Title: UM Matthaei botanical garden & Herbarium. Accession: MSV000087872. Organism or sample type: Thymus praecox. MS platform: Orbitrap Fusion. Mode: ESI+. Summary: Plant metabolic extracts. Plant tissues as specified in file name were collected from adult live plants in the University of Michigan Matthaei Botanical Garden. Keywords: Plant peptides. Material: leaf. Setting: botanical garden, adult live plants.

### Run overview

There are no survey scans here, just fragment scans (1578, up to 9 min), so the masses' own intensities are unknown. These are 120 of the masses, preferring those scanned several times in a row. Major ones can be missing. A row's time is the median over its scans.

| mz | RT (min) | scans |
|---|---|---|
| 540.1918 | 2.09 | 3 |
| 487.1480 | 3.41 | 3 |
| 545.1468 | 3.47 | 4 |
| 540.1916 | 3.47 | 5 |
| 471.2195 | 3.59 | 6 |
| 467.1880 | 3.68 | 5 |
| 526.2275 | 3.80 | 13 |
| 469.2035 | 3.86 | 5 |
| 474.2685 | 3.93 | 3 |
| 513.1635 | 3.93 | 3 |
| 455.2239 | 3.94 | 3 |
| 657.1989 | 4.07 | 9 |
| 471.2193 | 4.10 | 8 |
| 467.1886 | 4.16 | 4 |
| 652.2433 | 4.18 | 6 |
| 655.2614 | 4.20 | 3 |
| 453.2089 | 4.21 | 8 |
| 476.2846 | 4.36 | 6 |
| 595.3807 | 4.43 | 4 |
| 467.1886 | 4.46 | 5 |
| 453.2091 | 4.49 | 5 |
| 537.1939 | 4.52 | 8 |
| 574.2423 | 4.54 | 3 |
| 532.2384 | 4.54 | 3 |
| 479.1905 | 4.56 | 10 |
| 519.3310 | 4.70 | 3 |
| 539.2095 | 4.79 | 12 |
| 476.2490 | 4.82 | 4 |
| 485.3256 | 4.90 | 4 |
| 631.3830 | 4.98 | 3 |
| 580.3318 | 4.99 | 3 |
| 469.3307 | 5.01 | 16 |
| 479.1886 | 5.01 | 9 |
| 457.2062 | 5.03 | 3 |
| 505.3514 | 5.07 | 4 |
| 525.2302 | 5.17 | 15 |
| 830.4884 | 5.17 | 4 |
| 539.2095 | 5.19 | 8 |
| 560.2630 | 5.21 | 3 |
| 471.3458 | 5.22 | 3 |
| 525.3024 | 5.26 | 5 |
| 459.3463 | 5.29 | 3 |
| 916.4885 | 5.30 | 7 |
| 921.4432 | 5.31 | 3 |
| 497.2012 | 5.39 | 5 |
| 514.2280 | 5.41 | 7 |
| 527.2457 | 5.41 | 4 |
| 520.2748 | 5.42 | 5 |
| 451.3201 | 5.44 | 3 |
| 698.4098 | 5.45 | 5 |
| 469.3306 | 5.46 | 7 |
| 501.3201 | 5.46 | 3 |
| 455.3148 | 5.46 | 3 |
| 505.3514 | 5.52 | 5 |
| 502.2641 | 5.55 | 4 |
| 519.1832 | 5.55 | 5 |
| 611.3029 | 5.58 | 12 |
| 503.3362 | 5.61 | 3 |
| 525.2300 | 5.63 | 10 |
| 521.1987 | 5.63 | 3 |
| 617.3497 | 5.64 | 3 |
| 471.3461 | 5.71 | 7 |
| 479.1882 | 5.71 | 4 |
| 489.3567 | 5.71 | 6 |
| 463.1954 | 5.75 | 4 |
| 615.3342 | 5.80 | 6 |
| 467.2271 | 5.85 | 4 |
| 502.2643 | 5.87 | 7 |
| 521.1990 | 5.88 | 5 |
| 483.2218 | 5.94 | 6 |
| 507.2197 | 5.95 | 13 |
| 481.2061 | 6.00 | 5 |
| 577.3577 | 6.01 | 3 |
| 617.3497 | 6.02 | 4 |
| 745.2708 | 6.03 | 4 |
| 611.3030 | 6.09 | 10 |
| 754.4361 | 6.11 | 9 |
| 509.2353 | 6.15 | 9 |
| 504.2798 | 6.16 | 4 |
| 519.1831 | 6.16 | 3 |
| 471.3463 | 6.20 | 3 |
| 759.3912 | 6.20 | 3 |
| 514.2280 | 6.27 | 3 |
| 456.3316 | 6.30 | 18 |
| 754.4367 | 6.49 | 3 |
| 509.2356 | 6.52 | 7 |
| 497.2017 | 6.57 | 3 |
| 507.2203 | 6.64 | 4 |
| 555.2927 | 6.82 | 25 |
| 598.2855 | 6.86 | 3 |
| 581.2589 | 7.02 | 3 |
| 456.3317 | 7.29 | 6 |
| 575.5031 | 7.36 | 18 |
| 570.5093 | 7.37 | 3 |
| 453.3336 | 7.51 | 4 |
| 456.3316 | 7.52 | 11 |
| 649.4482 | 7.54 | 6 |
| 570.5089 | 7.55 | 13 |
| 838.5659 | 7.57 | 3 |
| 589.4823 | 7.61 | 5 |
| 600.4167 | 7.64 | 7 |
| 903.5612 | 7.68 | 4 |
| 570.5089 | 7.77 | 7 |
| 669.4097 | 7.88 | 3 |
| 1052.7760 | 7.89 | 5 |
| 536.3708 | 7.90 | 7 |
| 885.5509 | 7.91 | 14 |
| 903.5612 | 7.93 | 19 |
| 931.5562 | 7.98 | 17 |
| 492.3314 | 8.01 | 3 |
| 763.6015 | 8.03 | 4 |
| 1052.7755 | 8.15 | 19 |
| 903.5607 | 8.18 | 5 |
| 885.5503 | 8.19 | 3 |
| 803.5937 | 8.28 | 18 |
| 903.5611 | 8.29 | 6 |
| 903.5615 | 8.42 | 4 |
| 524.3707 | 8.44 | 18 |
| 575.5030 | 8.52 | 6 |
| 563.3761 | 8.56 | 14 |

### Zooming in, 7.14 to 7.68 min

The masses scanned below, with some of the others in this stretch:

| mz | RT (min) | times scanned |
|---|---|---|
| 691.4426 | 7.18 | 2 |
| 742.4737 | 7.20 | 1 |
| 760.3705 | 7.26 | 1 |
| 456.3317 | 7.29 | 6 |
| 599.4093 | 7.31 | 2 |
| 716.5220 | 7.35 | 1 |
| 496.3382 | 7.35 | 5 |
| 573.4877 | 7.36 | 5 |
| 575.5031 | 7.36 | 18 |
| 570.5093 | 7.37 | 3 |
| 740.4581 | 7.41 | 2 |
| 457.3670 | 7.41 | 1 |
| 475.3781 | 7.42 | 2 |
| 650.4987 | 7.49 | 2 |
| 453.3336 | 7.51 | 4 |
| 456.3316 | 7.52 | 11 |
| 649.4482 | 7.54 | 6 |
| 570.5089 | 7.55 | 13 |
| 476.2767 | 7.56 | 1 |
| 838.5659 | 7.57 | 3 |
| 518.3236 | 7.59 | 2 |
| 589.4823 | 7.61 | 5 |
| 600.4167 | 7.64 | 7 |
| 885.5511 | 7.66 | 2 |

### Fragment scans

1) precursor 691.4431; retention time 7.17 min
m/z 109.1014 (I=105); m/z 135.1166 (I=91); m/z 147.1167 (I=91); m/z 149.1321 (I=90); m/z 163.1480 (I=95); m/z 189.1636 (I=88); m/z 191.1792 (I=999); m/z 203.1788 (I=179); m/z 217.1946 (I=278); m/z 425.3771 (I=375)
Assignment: Fragments with one fitting formula: 163.1480 C12H19+, 147.1167 C11H15+, 135.1166 C10H15+, 109.1014 C8H13+. Formula: undetermined. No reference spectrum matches.

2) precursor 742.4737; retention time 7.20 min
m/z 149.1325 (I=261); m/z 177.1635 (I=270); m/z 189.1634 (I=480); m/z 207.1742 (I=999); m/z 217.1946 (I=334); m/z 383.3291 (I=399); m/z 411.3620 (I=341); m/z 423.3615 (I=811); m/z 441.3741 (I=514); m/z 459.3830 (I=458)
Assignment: Tentative composition C39H68NO12+. Estimated probability 0.81.
Fragment ions:
149.1325: C11H17+
177.1635: C13H21+
189.1634: C14H21+
207.1742: C14H23O+
411.3620: C29H47O+
423.3615: C30H47O+
441.3741: C30H49O2+
459.3830: C30H51O3+

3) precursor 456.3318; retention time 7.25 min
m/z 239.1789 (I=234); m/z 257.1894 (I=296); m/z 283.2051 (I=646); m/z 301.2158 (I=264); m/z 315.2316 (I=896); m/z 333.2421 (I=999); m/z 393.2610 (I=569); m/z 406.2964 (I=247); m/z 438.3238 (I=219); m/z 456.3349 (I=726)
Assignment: Tentative composition C25H46NO6+. Much of the strong signal is not assigned to this ion.

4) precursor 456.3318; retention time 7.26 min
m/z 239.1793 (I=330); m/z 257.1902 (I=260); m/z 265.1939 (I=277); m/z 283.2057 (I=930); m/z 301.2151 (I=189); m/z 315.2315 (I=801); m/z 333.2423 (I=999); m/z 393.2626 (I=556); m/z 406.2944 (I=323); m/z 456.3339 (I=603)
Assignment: Tentative composition C25H46NO6+. Much of the strong signal is not assigned to this ion.

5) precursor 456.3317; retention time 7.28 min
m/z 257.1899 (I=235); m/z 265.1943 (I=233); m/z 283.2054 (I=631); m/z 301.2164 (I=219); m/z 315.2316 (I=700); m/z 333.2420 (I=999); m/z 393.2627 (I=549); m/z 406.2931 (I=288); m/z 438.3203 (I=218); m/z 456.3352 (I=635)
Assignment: Tentative composition C25H46NO6+. Much of the strong signal is not assigned to this ion.

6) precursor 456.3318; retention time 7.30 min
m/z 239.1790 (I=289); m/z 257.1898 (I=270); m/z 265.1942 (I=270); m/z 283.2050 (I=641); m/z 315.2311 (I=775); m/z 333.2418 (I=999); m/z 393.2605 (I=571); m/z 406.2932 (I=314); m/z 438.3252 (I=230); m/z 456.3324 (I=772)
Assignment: Tentative composition C25H46NO6+. Much of the strong signal is not assigned to this ion.

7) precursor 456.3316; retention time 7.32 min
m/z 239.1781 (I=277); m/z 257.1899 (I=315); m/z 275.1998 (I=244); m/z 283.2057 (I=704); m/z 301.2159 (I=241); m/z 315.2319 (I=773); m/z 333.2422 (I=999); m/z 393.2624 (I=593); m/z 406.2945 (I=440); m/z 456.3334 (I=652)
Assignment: Tentative composition C25H46NO6+. Much of the strong signal is not assigned to this ion.

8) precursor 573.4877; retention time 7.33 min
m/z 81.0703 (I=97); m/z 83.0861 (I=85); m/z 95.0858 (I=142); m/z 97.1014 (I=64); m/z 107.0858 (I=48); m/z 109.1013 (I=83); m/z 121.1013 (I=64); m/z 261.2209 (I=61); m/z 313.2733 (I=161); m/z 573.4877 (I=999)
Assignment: Tentative composition C37H65O4+. Estimated probability 0.81.
Fragment ions:
81.0703: C6H9+
83.0861: C6H11+
95.0858: C7H11+
97.1014: C7H13+
107.0858: C8H11+
109.1013: C8H13+
121.1013: C9H13+
313.2733: C19H37O3+
573.4877: C37H65O4+ precursor

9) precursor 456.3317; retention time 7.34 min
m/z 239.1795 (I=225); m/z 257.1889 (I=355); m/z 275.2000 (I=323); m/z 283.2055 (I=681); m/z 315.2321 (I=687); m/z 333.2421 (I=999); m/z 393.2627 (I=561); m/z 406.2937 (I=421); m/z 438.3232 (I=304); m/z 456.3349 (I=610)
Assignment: Tentative composition C25H46NO6+. Much of the strong signal is not assigned to this ion.

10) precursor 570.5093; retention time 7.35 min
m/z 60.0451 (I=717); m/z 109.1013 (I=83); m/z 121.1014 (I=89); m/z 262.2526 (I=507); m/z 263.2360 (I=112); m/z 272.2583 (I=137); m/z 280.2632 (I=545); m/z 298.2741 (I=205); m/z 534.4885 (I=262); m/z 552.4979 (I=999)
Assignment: C34H68NO5+; most likely C34H67NO5 as [M+H]+. No structure assigned. Estimated probability 0.98.
Fragment ions:
60.0451: C2H6NO+
109.1013: C8H13+
121.1014: C9H13+
262.2526: C18H32N+
272.2583: C16H34NO2+
280.2632: C18H34NO+
298.2741: C18H36NO2+
534.4885: C34H64NO3+ (2 H2O lost)
552.4979: C34H66NO4+ (H2O lost)

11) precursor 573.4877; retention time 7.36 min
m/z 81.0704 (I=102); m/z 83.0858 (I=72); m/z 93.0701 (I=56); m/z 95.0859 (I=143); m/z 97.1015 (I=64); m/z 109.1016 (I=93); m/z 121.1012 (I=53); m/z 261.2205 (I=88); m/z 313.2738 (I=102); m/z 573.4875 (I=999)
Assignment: Tentative composition C37H65O4+.
Fragment ions:
81.0704: C6H9+
83.0858: C6H11+
93.0701: C7H9+
95.0859: C7H11+
97.1015: C7H13+
109.1016: C8H13+
121.1012: C9H13+
313.2738: C19H37O3+
573.4875: C37H65O4+ precursor

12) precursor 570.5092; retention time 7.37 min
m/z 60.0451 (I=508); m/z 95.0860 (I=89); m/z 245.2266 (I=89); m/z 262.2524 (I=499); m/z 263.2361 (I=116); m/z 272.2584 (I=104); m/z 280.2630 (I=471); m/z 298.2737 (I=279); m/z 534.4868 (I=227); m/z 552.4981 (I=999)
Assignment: C34H68NO5+; most likely C34H67NO5 as [M+H]+. No structure assigned. Estimated probability 0.99.
Fragment ions:
60.0451: C2H6NO+
95.0860: C7H11+
245.2266: C18H29+
272.2584: C16H34NO2+
298.2737: C18H36NO2+
552.4981: C34H66NO4+ (H2O lost)

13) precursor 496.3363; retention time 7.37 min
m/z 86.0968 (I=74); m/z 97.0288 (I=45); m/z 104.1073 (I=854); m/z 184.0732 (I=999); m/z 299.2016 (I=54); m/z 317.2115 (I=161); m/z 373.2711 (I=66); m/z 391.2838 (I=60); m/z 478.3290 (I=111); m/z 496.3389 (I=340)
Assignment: The ion is C24H51NO7P+. Estimated probability 1.00.
Fragment ions:
86.0968: C5H12N+
97.0288: C5H5O2+
104.1073: C5H14NO+
184.0732: C5H15NO4P+
391.2838: C24H39O4+
478.3290: C24H49NO6P+ (H2O lost)
496.3389: C24H51NO7P+ precursor

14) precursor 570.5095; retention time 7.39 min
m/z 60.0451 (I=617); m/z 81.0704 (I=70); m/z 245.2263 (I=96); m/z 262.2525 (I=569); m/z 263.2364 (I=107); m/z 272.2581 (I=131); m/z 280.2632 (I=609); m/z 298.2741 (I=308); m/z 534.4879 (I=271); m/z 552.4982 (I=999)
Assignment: C34H68NO5+; most likely C34H67NO5 as [M+H]+. No structure assigned. Estimated probability 0.99.
Fragment ions:
60.0451: C2H6NO+
81.0704: C6H9+
245.2263: C18H29+
272.2581: C16H34NO2+
280.2632: C18H34NO+
298.2741: C18H36NO2+
534.4879: C34H64NO3+ (2 H2O lost)
552.4982: C34H66NO4+ (H2O lost)

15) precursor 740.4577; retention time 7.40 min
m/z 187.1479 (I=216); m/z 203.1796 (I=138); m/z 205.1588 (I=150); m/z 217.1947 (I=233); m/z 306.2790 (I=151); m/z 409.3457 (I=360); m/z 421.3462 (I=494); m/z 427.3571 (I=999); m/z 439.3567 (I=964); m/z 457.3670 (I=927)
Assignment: Tentative composition C39H66NO12+. Estimated probability 0.51.
Fragment ions:
187.1479: C14H19+
203.1796: C15H23+
205.1588: C14H21O+
217.1947: C16H25+
306.2790: C20H36NO+
421.3462: C30H45O+
427.3571: C29H47O2+
439.3567: C30H47O2+
457.3670: C30H49O3+

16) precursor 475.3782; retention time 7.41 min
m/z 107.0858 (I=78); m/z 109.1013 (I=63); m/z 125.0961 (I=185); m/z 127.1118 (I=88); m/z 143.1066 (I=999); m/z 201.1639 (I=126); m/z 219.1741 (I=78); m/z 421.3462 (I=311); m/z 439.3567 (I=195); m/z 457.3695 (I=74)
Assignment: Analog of Cycloastragenol (CC(C)(O)C1CCC(C)(C2C(O)CC3(C)C4CC(O)C5C(C)(C)C(O)CCC56CC46CCC23C)O1); mass difference -15.9949, -O. (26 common, 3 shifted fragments) Ion C30H51O4+, neutral C30H50O4. The scaffold is a hypothesis.
Fragment ions:
107.0858: C8H11+
109.1013: C8H13+
125.0961: C8H13O+
127.1118: C8H15O+
143.1066: C8H15O2+
201.1639: C15H21+
421.3462: C30H45O+ (3 H2O lost)
439.3567: C30H47O2+ (2 H2O lost)

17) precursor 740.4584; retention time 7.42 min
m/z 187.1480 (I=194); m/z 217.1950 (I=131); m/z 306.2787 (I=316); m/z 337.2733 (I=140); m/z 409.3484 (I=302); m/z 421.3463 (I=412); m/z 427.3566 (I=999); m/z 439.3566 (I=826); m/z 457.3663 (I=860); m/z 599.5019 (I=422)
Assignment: Tentative composition C39H66NO12+. Estimated probability 0.51.
Fragment ions:
187.1480: C14H19+
217.1950: C16H25+
306.2787: C20H36NO+
337.2733: C21H37O3+
409.3484: C29H45O+
421.3463: C30H45O+
427.3566: C29H47O2+
439.3566: C30H47O2+

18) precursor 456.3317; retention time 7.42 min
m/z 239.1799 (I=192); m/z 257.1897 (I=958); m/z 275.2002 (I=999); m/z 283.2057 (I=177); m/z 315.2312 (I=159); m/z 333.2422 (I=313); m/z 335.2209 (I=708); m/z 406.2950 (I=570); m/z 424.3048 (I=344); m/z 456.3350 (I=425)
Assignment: Tentative composition C25H46NO6+. This scan alone may not settle the call. Much of the strong signal is not assigned to this ion.

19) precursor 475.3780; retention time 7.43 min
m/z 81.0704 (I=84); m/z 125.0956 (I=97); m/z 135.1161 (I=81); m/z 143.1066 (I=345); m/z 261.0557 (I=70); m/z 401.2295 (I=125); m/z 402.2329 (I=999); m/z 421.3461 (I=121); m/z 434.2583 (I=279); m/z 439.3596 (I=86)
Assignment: Tentative composition C30H51O4+. Much of the strong signal is not assigned to this ion.

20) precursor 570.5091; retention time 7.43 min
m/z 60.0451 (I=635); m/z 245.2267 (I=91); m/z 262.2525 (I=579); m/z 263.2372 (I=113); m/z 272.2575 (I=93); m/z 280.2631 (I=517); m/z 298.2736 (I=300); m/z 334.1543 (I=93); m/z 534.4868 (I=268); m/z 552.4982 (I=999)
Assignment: C34H68NO5+; most likely C34H67NO5 as [M+H]+. No structure assigned. Estimated probability 1.00.
Fragment ions:
60.0451: C2H6NO+
245.2267: C18H29+
263.2372: C18H31O+
280.2631: C18H34NO+
552.4982: C34H66NO4+ (H2O lost)

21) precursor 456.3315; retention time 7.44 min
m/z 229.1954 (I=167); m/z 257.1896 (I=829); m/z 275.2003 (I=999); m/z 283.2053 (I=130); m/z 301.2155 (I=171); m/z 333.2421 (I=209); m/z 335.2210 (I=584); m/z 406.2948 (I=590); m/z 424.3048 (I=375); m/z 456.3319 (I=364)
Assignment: Tentative composition C25H46NO6+. This scan alone may not settle the call. Much of the strong signal is not assigned to this ion.

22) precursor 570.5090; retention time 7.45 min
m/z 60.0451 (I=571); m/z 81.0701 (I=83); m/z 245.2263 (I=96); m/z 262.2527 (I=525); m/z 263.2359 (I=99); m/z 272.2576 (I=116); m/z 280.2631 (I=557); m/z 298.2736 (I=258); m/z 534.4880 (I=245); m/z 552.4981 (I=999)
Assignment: C34H68NO5+; most likely C34H67NO5 as [M+H]+. No structure assigned. Estimated probability 1.00.
Fragment ions:
60.0451: C2H6NO+
81.0701: C6H9+
245.2263: C18H29+
262.2527: C18H32N+
280.2631: C18H34NO+
298.2736: C18H36NO2+
534.4880: C34H64NO3+ (2 H2O lost)
552.4981: C34H66NO4+ (H2O lost)

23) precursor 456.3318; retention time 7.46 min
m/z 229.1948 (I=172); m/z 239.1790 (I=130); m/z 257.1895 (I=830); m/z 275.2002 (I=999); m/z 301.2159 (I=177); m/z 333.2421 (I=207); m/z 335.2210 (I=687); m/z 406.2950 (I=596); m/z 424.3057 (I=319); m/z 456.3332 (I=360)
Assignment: Tentative composition C25H46NO6+. This scan alone may not settle the call. Much of the strong signal is not assigned to this ion.

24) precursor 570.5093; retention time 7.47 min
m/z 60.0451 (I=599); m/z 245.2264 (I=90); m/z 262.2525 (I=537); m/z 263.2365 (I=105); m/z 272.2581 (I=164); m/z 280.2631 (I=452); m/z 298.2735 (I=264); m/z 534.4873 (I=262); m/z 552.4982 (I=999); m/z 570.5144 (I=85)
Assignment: C34H68NO5+; most likely C34H67NO5 as [M+H]+. No structure assigned. Estimated probability 1.00.
Fragment ions:
60.0451: C2H6NO+
245.2264: C18H29+
272.2581: C16H34NO2+
280.2631: C18H34NO+
534.4873: C34H64NO3+ (2 H2O lost)
552.4982: C34H66NO4+ (H2O lost)
570.5144: C34H68NO5+ precursor

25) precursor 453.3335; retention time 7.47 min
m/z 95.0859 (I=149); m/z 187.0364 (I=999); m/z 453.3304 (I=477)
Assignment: Tentative composition C28H46NaO3+. Estimated probability 0.68.
Fragment ions:
95.0859: C7H11+
187.0364: C9H8NaO3+
453.3304: C28H46NaO3+ precursor
Ranked candidates for C28H46O3 [M+Na]+:
Cc1cc(O)c(C=O)c2c1OC(C)(CCCC(C)CCCC(C)CCCC(C)C)CC2 (18%)
CC1=C(C)C2=C(CCC(C)(CCCC(C)CCCC(C)CCCC(C)C)O2)C(=O)C1=O (10%)
Cc1c(O)cc2c(c1C=O)OC(C)(CCCC(C)CCCC(C)CCCC(C)C)CC2 (7%)
CC(=CCC1=C(O)C(C)=C(C)C(=O)C1=O)CCCC(C)CCCC(C)CCCC(C)C (6%)
CC(=O)c1c(O)ccc2c1OC(C)(CCCC(C)CCCC(C)CCCC(C)C)CC2 (5%)
other (54%)

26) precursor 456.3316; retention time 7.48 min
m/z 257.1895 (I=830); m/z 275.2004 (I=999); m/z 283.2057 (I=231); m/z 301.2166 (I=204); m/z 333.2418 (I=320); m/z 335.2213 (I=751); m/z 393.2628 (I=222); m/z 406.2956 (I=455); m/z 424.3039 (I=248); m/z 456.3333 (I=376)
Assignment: Tentative composition C25H46NO6+. This scan alone may not settle the call. Much of the strong signal is not assigned to this ion.

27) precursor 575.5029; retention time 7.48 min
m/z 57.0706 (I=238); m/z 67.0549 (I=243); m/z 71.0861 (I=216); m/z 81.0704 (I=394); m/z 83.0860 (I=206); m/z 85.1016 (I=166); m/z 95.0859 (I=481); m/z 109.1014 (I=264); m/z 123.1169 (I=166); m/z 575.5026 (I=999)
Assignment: C37H67O4+; most likely C37H68O5 as [M+H-H2O]+. No structure assigned. Estimated probability 0.89.
Fragment ions:
57.0706: C4H9+
67.0549: C5H7+
71.0861: C5H11+
81.0704: C6H9+
83.0860: C6H11+
85.1016: C6H13+
95.0859: C7H11+
109.1014: C8H13+
123.1169: C9H15+
575.5026: C37H67O4+ precursor

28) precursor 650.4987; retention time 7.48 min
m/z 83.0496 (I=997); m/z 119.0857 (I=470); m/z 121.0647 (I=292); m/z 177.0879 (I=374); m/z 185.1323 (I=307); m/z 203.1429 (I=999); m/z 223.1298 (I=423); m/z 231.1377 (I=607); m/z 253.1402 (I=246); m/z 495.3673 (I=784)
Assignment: Fragments with one fitting formula: 119.0857 C9H11+, 83.0496 C5H7O+. Formula: undetermined. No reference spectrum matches.

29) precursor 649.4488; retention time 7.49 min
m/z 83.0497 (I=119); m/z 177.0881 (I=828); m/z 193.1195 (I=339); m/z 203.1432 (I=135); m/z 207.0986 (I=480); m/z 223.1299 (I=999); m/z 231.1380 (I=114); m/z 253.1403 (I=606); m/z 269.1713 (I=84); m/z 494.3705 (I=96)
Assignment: Fragments with one fitting formula: 83.0497 C5H7O+. Formula: undetermined. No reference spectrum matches.

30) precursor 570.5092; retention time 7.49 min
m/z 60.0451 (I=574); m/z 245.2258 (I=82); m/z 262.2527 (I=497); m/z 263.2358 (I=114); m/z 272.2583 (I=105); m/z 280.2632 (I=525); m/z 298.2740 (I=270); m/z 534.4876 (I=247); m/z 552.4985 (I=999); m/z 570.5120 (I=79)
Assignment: C34H68NO5+; most likely C34H67NO5 as [M+H]+. No structure assigned. Estimated probability 1.00.
Fragment ions:
60.0451: C2H6NO+
262.2527: C18H32N+
272.2583: C16H34NO2+
280.2632: C18H34NO+
298.2740: C18H36NO2+
534.4876: C34H64NO3+ (2 H2O lost)
552.4985: C34H66NO4+ (H2O lost)
570.5120: C34H68NO5+ precursor

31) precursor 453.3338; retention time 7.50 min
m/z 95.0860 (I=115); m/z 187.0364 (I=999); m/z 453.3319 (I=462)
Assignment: Tentative composition C28H46NaO3+. Estimated probability 0.68.
Fragment ions:
95.0860: C7H11+
187.0364: C9H8NaO3+
453.3319: C28H46NaO3+ precursor
Ranked candidates for C28H46O3 [M+Na]+:
Cc1cc(O)c(C=O)c2c1OC(C)(CCCC(C)CCCC(C)CCCC(C)C)CC2 (18%)
CC1=C(C)C2=C(CCC(C)(CCCC(C)CCCC(C)CCCC(C)C)O2)C(=O)C1=O (10%)
Cc1c(O)cc2c(c1C=O)OC(C)(CCCC(C)CCCC(C)CCCC(C)C)CC2 (7%)
CC(=CCC1=C(O)C(C)=C(C)C(=O)C1=O)CCCC(C)CCCC(C)CCCC(C)C (6%)
CC(=O)c1c(O)ccc2c1OC(C)(CCCC(C)CCCC(C)CCCC(C)C)CC2 (5%)
other (54%)

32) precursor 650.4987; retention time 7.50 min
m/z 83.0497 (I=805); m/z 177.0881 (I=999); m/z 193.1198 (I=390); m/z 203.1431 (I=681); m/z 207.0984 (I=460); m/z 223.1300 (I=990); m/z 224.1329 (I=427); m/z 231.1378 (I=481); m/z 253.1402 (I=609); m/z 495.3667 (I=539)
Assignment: Fragments with one fitting formula: 83.0497 C5H7O+. Formula: undetermined. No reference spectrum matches.

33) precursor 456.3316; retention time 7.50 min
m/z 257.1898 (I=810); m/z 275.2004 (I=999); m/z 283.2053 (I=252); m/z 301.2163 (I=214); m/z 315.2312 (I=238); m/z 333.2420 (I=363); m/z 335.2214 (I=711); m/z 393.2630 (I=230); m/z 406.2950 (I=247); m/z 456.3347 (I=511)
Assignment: Tentative composition C25H46NO6+. This scan alone may not settle the call. Much of the strong signal is not assigned to this ion.

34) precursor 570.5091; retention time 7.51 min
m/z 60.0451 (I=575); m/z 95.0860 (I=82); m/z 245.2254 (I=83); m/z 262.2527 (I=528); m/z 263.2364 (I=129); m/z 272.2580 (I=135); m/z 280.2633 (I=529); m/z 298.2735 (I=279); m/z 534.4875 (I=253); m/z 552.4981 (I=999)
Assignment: C34H68NO5+; most likely C34H67NO5 as [M+H]+. No structure assigned. Estimated probability 1.00.
Fragment ions:
60.0451: C2H6NO+
95.0860: C7H11+
262.2527: C18H32N+
280.2633: C18H34NO+
534.4875: C34H64NO3+ (2 H2O lost)
552.4981: C34H66NO4+ (H2O lost)

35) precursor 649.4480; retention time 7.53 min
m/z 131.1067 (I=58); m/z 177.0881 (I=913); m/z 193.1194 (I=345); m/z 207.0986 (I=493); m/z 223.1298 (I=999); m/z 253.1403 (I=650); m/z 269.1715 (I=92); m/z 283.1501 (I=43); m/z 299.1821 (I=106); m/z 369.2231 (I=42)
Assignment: Tentative composition C32H66NaO11+. Another ion of the same compound would help confirm this.

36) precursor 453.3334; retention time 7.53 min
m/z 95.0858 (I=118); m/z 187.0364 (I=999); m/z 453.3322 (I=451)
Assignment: Tentative composition C28H46NaO3+. Estimated probability 0.68.
Fragment ions:
95.0858: C7H11+
187.0364: C9H8NaO3+
453.3322: C28H46NaO3+ precursor
Ranked candidates for C28H46O3 [M+Na]+:
Cc1cc(O)c(C=O)c2c1OC(C)(CCCC(C)CCCC(C)CCCC(C)C)CC2 (18%)
CC1=C(C)C2=C(CCC(C)(CCCC(C)CCCC(C)CCCC(C)C)O2)C(=O)C1=O (10%)
Cc1c(O)cc2c(c1C=O)OC(C)(CCCC(C)CCCC(C)CCCC(C)C)CC2 (7%)
CC(=CCC1=C(O)C(C)=C(C)C(=O)C1=O)CCCC(C)CCCC(C)CCCC(C)C (6%)
CC(=O)c1c(O)ccc2c1OC(C)(CCCC(C)CCCC(C)CCCC(C)C)CC2 (5%)
other (54%)

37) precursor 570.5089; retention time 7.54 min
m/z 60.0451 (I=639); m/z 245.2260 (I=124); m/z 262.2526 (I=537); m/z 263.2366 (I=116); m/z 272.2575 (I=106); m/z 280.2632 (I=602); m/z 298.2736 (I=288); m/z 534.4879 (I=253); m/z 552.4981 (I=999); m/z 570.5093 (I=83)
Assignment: C34H68NO5+; most likely C34H67NO5 as [M+H]+. No structure assigned. Estimated probability 1.00.
Fragment ions:
60.0451: C2H6NO+
245.2260: C18H29+
262.2526: C18H32N+
263.2366: C18H31O+
280.2632: C18H34NO+
298.2736: C18H36NO2+
534.4879: C34H64NO3+ (2 H2O lost)
552.4981: C34H66NO4+ (H2O lost)
570.5093: C34H68NO5+ precursor

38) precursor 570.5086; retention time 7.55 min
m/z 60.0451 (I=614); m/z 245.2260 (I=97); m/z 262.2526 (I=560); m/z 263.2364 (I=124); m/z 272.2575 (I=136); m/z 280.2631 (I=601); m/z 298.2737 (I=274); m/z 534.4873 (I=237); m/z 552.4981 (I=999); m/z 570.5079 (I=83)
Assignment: C34H68NO5+; most likely C34H67NO5 as [M+H]+. No structure assigned. Estimated probability 1.00.
Fragment ions:
60.0451: C2H6NO+
262.2526: C18H32N+
280.2631: C18H34NO+
298.2737: C18H36NO2+
534.4873: C34H64NO3+ (2 H2O lost)
552.4981: C34H66NO4+ (H2O lost)
570.5079: C34H68NO5+ precursor

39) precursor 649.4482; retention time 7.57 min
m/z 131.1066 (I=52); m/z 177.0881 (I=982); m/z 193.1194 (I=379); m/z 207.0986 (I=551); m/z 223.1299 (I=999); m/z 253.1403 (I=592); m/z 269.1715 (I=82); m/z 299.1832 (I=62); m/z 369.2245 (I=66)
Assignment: Tentative composition C32H66NaO11+. Another ion of the same compound would help confirm this.

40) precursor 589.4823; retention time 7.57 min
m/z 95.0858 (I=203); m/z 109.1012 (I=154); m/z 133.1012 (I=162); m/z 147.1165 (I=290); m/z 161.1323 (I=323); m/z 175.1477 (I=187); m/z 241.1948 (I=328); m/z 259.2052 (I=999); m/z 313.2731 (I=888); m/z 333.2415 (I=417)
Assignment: The ion is C37H65O5+. Estimated probability 0.99.
Fragment ions:
95.0858: C7H11+
109.1012: C8H13+
133.1012: C10H13+
147.1165: C11H15+
161.1323: C12H17+
175.1477: C13H19+
241.1948: C18H25+

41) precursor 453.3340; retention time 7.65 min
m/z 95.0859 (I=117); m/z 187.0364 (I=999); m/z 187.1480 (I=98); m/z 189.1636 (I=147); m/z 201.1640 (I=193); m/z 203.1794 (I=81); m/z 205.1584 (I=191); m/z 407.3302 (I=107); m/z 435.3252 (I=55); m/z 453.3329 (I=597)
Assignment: Precursor loses CH2O2 to 407.3302. Formula candidates: C23H50O6P+ 0.82; C28H46NaO3+ 0.10. If right, neutral C23H49O6P, [M+H]+. Assuming C23H50O6P+: fragments: 435.3252 C23H48O5P+, 407.3302 C22H48O4P+, 205.1584 C14H21O+, 203.1794 C15H23+, 201.1640 C15H21+, 189.1636 C14H21+, 187.1480 C14H19+, 187.0364 C4H12O6P+, 95.0859 C7H11+. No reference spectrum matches.

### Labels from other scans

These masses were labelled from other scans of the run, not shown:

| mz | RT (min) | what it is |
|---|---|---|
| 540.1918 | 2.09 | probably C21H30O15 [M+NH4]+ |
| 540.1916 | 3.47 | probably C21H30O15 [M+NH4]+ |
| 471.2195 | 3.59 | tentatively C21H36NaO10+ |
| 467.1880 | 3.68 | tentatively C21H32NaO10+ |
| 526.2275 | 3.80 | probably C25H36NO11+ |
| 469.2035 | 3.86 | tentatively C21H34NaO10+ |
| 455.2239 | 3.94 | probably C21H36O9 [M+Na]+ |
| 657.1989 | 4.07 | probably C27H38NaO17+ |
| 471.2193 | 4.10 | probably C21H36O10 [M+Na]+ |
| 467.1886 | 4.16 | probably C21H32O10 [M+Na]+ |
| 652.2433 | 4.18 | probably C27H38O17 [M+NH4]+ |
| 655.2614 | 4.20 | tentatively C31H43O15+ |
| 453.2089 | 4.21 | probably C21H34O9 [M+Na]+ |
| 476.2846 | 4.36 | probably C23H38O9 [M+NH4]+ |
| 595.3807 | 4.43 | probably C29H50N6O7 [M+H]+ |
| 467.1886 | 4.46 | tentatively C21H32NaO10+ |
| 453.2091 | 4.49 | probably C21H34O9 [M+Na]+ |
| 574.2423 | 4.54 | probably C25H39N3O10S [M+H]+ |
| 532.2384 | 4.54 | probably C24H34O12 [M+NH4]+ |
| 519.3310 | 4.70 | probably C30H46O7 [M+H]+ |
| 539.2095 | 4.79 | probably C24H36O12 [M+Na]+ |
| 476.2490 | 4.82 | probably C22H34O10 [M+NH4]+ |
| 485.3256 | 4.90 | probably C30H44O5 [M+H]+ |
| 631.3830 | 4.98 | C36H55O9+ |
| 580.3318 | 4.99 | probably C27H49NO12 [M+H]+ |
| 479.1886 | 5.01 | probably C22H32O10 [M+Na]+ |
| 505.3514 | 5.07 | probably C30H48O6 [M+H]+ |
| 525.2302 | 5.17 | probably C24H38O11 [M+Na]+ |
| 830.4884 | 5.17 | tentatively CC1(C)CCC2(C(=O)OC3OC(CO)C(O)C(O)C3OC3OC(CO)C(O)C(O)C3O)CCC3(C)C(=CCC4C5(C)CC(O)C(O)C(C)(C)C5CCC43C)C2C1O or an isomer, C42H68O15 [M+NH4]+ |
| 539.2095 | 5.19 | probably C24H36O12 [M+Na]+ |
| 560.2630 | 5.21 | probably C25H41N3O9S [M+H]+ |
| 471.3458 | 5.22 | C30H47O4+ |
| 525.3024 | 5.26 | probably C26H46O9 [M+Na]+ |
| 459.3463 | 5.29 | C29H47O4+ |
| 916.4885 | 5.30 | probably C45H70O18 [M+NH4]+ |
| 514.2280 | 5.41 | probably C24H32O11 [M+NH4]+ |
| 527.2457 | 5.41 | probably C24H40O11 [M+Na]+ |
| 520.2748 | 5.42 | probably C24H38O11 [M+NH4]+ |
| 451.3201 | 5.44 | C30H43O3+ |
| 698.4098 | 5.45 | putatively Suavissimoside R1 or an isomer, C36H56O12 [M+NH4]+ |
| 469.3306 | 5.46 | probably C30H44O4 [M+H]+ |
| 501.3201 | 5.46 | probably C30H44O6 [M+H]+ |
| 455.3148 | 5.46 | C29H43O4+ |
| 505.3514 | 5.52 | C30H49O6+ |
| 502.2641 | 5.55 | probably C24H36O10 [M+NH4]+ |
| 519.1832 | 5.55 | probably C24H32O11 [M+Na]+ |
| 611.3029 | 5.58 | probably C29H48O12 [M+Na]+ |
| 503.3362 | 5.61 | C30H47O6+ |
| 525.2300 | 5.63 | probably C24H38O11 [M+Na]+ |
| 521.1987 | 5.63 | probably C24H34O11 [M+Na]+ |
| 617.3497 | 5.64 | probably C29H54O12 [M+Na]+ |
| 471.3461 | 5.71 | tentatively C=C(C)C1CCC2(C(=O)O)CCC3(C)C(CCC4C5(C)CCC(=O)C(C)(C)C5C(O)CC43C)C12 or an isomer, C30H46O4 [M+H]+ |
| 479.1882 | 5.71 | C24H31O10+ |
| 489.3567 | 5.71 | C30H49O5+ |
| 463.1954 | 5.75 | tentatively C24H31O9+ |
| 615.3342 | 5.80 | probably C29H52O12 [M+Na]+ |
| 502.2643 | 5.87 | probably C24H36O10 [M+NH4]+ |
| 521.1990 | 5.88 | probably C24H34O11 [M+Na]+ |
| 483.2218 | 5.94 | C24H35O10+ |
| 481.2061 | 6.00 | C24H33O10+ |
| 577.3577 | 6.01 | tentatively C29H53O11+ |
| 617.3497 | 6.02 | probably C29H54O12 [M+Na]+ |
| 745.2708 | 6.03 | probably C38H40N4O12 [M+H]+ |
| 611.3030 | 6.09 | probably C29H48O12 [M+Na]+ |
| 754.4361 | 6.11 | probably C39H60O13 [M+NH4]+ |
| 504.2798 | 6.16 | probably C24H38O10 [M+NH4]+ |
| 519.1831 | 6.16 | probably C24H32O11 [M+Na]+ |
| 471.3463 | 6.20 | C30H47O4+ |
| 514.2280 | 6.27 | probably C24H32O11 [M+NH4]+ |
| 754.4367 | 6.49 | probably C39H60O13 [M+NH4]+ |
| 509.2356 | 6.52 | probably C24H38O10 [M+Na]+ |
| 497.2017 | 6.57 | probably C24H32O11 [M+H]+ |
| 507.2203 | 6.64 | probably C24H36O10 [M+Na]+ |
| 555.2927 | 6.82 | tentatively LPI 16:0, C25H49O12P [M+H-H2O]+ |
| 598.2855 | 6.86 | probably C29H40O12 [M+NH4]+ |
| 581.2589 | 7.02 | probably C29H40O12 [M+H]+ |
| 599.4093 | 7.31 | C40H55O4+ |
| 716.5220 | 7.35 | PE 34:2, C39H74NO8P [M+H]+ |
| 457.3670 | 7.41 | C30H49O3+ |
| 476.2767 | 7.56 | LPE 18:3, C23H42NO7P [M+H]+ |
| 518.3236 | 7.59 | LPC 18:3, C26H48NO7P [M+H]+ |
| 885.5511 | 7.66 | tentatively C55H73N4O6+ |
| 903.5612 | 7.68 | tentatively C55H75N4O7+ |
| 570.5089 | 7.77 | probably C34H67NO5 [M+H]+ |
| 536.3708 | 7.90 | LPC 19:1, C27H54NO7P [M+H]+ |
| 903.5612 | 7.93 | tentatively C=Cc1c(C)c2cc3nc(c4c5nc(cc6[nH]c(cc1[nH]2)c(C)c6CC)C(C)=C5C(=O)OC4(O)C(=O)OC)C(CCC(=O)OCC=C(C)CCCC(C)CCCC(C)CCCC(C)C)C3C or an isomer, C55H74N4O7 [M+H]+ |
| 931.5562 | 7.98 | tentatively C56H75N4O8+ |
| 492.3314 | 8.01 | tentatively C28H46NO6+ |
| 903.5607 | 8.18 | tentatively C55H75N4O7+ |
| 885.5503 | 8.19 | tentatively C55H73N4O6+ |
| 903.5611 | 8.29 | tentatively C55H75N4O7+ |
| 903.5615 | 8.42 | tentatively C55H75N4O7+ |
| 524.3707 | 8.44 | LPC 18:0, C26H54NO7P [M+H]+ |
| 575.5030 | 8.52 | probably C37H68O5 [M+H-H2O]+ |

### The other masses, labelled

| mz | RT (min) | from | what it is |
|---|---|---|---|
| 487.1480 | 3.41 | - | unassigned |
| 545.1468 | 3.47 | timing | probably [M+Na]+ of the molecule that gives 540.1916 (C21H30O15) |
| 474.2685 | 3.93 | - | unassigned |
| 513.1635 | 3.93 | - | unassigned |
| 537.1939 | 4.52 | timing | probably [M+Na]+ of the molecule that gives 532.2384 (C24H34O12) |
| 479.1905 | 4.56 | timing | probably [M+H-2H2O]+ of the molecule that gives 532.2384 (C24H34O12) |
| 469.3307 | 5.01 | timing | probably [M+H-2H2O]+ of the molecule that gives 505.3514 (C30H48O6) |
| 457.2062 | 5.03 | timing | probably [M+H]+ of the molecule that gives 479.1886 (C22H32O10) |
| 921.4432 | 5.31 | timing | probably [M+Na]+ of the molecule that gives 916.4885 (C45H70O18) |
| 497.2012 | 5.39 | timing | probably [M+H]+ of the molecule that gives 514.2280 (C24H32O11) |
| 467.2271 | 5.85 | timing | probably [M+H-H2O]+ of the molecule that gives 502.2643 (C24H36O10) |
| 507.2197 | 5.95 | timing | probably [M+Na]+ of the molecule that gives 502.2643 (C24H36O10) |
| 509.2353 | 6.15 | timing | probably [M+Na]+ of the molecule that gives 504.2798 (C24H38O10) |
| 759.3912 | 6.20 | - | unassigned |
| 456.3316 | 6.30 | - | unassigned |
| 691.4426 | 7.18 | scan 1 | unassigned |
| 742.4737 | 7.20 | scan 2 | tentatively C39H68NO12+ |
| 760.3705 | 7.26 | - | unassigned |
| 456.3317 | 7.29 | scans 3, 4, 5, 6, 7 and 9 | tentatively C25H46NO6+ (the spectrum may be mixed) |
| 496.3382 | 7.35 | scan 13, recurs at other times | C24H51NO7P+ (perhaps background, or a peak's tail) |
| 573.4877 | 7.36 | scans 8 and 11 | tentatively C37H65O4+ |
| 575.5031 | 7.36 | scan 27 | probably C37H68O5 [M+H-H2O]+ |
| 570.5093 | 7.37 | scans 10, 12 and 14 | probably C34H67NO5 [M+H]+ |
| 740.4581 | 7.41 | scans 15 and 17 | tentatively C39H66NO12+ |
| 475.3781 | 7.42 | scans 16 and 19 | C30H51O4+ |
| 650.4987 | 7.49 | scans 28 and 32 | unassigned |
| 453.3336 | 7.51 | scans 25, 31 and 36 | tentatively C28H46NaO3+ |
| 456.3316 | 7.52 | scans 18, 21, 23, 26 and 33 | tentatively C25H46NO6+ (the spectrum may be mixed) |
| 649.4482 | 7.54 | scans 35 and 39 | tentatively C32H66NaO11+ |
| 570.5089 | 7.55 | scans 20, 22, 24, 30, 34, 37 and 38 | probably C34H67NO5 [M+H]+ |
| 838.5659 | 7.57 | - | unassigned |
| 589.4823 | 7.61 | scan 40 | C37H65O5+ |
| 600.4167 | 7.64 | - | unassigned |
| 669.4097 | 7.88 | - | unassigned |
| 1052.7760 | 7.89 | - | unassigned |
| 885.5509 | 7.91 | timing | probably [M+H-H2O]+ of the molecule that gives 903.5612 (C55H74N4O7) |
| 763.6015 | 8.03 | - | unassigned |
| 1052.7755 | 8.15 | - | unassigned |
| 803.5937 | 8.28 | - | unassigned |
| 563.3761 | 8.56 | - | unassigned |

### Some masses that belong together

- At 3.47 min, 2 masses probably come from one molecule, C21H30O15: 540.1916 [M+NH4]+ and 545.1468 [M+Na]+.
- At 4.54 min, 3 masses probably come from one molecule, C24H34O12: 532.2384 [M+NH4]+, 537.1939 [M+Na]+ and 479.1905 [M+H-2H2O]+.
- At 5.01 min, 2 masses probably come from one molecule, C22H32O10: 479.1886 [M+Na]+ and 457.2062 [M+H]+.
- At 5.07 min, 2 masses probably come from one molecule, C30H48O6: 505.3514 [M+H]+ and 469.3307 [M+H-2H2O]+.
- At 5.30 min, 2 masses probably come from one molecule, C45H70O18: 916.4885 [M+NH4]+ and 921.4432 [M+Na]+.
- At 5.41 min, 2 masses probably come from one molecule, C24H32O11: 514.2280 [M+NH4]+ and 497.2012 [M+H]+.
- At 5.87 min, 3 masses probably come from one molecule, C24H36O10: 502.2643 [M+NH4]+, 507.2197 [M+Na]+ and 467.2271 [M+H-H2O]+.
- At 6.16 min, 2 masses probably come from one molecule, C24H38O10: 504.2798 [M+NH4]+ and 509.2353 [M+Na]+.
- At 7.93 min, 2 masses probably come from one molecule, tentatively C=Cc1c(C)c2cc3nc(c4c5nc(cc6[nH]c(cc1[nH]2)c(C)c6CC)C(C)=C5C(=O)OC4(O)C(=O)OC)C(CCC(=O)OCC=C(C)CCCC(C)CCCC(C)CCCC(C)C)C3C or an isomer (C55H74N4O7): 903.5612 [M+H]+ and 885.5509 [M+H-H2O]+.